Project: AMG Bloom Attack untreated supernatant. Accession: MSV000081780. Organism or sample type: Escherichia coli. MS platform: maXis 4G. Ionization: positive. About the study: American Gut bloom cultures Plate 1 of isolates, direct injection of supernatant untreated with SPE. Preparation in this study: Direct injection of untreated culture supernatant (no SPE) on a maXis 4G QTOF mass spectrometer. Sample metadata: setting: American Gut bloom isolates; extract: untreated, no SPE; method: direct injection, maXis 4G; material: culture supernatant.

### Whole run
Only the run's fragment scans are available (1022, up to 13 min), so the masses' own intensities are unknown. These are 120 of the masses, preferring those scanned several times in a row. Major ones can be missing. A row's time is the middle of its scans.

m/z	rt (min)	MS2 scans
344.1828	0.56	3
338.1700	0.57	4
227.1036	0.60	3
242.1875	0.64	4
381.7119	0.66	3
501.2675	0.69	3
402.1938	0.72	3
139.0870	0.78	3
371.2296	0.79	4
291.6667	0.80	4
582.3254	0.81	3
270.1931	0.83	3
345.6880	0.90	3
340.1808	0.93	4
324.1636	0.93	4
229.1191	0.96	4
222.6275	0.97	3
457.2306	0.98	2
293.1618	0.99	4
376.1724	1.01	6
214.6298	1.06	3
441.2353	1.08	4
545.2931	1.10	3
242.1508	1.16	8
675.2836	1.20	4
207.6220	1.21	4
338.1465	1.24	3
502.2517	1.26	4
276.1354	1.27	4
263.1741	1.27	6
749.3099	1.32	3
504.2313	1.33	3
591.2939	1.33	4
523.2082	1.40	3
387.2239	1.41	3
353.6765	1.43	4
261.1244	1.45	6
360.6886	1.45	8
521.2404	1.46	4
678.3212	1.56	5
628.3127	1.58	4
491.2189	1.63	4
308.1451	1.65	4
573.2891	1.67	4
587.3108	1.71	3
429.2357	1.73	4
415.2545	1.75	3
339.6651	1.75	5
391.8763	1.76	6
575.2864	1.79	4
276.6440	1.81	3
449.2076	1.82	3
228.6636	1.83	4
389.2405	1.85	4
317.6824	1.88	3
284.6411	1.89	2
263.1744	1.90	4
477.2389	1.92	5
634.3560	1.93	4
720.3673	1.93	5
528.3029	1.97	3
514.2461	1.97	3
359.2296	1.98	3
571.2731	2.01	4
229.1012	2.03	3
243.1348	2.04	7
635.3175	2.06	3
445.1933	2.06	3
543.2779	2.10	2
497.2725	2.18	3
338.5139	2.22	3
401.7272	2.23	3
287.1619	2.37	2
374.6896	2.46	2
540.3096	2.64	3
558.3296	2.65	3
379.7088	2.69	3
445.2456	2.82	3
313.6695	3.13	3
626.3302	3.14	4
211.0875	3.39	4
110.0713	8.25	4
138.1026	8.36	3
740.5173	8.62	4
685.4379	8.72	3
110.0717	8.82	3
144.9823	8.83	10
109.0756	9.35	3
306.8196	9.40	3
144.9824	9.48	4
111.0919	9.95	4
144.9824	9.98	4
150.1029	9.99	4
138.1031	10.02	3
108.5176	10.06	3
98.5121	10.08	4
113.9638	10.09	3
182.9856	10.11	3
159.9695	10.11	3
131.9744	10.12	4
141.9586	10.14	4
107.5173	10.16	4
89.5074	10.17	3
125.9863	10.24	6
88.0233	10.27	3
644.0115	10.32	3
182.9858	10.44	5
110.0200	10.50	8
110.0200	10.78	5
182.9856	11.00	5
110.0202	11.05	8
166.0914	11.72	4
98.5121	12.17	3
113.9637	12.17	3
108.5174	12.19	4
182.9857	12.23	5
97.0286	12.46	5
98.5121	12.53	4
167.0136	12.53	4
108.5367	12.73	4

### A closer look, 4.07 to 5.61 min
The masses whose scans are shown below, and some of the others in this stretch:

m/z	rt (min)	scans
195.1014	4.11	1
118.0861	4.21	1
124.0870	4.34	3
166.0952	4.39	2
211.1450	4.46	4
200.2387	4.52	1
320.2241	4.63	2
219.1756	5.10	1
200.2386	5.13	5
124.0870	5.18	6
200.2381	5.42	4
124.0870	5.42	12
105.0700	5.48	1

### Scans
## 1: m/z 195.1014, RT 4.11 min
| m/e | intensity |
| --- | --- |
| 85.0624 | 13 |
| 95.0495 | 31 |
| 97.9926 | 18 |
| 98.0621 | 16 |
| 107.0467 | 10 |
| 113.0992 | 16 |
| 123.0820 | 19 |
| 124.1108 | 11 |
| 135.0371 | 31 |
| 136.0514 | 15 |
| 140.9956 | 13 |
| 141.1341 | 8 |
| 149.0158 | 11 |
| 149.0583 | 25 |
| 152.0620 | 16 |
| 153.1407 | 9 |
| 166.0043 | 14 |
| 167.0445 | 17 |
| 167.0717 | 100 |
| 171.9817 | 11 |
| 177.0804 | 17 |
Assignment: C11H15O3+; most likely C11H14O3 as [M+H]+. No structure assigned.

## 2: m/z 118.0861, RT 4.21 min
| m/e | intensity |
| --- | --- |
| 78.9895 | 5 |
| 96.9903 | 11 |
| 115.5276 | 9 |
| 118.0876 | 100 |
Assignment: Ion formula probably C5H12NO2+. A better scan would help confirm this.

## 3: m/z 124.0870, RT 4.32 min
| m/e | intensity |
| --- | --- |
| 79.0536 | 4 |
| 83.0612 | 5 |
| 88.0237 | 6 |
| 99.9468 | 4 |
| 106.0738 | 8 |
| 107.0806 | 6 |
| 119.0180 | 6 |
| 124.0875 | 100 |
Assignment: Ion formula probably C6H10N3+.

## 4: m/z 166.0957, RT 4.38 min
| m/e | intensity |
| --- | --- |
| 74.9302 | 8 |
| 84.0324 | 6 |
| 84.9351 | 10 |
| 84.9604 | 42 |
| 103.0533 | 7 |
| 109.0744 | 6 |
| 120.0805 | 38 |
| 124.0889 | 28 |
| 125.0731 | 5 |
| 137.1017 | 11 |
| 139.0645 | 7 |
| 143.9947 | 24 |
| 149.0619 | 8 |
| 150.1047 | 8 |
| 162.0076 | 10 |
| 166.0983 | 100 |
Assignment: C8H12N3O+; most likely C8H11N3O as [M+H]+. No structure assigned.

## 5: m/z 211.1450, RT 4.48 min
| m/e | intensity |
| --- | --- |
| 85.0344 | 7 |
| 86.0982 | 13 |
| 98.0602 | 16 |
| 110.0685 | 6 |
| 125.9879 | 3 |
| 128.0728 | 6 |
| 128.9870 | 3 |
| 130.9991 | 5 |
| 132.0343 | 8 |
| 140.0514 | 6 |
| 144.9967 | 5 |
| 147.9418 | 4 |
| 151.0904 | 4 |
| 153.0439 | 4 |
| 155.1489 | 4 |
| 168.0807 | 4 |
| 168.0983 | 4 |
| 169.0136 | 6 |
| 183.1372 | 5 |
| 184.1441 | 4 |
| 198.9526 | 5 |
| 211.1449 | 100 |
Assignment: C11H19N2O2+; most likely C11H18N2O2 as [M+H]+. No structure assigned.

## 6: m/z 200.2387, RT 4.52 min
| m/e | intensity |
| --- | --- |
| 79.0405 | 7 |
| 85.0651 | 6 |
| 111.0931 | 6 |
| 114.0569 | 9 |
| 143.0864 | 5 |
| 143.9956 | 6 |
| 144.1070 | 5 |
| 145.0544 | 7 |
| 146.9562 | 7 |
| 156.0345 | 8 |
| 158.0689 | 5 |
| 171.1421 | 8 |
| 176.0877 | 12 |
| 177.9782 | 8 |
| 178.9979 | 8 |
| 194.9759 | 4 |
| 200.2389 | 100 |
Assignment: Ion formula probably C13H30N+. A better scan would help confirm this.

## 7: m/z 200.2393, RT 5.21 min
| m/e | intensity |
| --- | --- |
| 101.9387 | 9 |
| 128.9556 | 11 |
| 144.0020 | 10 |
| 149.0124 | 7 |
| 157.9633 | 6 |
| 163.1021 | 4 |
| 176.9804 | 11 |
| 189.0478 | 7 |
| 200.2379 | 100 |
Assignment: Ion formula probably C13H30N+. A better scan would help confirm this.

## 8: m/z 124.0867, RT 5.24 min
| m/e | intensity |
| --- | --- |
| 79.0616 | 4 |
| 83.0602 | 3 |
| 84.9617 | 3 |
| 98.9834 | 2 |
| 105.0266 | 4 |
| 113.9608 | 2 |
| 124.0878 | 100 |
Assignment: Composition C6H10N3+; not identified further. A better scan would help confirm this.

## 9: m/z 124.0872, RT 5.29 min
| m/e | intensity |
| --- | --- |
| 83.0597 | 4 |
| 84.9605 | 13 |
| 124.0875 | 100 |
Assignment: Composition C6H10N3+; not identified further. A better scan would help confirm this.

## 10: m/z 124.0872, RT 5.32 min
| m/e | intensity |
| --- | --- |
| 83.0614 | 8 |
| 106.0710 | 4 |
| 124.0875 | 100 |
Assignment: Composition C6H10N3+; not identified further. A better scan would help confirm this. (p = 0.98).
Peak formulas, by exact mass:
- 124.0875: precursor
- 83.0614: C4H7N2+ loss of C2H3N

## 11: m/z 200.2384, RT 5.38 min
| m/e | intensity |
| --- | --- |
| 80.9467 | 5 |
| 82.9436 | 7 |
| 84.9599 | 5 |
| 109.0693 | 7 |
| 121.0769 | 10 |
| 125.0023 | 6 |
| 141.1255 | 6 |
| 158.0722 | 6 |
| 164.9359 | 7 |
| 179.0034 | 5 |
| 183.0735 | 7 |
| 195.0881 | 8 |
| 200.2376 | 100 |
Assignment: Ion formula probably C13H30N+. A better scan would help confirm this.

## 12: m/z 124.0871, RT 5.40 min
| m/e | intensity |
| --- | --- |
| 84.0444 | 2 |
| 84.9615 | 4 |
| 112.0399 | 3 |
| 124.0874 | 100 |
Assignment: Ion formula probably C6H10N3+.

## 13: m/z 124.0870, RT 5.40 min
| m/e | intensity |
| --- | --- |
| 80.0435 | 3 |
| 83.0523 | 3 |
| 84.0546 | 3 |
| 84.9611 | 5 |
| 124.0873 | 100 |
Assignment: C6H10N3+; most likely C6H9N3 as [M+H]+. No structure assigned.

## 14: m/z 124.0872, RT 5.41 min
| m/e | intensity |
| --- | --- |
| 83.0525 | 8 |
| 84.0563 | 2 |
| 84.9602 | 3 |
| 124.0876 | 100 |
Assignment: C6H10N3+; most likely C6H9N3 as [M+H]+. No structure assigned.

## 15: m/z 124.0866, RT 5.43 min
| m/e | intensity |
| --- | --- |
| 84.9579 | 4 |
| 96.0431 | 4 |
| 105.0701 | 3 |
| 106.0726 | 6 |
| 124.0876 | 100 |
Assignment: Ion formula probably C6H10N3+.

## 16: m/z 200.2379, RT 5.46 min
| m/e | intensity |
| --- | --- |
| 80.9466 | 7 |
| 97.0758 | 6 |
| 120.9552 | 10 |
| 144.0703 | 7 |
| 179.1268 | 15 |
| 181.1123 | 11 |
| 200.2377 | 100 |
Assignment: Ion formula probably C13H30N+.

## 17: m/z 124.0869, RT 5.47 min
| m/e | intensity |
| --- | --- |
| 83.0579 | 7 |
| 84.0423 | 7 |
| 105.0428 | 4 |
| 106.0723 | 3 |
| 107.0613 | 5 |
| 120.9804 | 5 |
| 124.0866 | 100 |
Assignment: Composition C6H10N3+; not identified further. A better scan would help confirm this.

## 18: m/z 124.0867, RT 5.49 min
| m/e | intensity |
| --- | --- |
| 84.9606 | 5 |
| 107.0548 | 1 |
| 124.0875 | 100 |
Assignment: Composition C6H10N3+; not identified further. A better scan would help confirm this.

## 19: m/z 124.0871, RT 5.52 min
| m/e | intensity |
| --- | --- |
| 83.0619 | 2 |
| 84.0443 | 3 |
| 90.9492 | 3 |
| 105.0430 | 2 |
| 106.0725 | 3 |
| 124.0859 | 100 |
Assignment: Ion formula probably C6H10N3+.

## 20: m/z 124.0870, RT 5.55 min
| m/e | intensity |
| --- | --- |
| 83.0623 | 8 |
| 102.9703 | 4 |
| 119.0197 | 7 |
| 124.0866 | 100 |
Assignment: Ion formula probably C6H10N3+.

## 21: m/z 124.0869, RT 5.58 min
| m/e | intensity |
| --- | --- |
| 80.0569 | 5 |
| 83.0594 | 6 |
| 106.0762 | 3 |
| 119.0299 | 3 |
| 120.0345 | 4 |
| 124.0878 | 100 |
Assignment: Composition C6H10N3+; not identified further.

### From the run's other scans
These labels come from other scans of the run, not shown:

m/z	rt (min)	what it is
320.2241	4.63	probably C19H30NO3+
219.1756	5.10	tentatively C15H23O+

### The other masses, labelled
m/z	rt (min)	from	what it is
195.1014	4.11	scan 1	probably C11H14O3 [M+H]+
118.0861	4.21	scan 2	tentatively C5H12NO2+
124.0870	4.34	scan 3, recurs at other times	tentatively C6H10N3+ (perhaps background, or a peak's tail)
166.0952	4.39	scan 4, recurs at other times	probably C8H11N3O [M+H]+ (perhaps background, or a peak's tail)
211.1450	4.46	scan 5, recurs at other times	probably C11H18N2O2 [M+H]+ (perhaps background, or a peak's tail)
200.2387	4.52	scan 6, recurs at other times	tentatively C13H30N+ (perhaps background, or a peak's tail)
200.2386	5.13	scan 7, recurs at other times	tentatively C13H30N+ (perhaps background, or a peak's tail)
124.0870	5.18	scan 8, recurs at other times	probably C6H10N3+ (perhaps background, or a peak's tail)
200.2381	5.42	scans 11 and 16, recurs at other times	tentatively C13H30N+ (perhaps background, or a peak's tail)
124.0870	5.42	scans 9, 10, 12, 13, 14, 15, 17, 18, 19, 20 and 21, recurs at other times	probably C6H9N3 [M+H]+ (perhaps background, or a peak's tail)
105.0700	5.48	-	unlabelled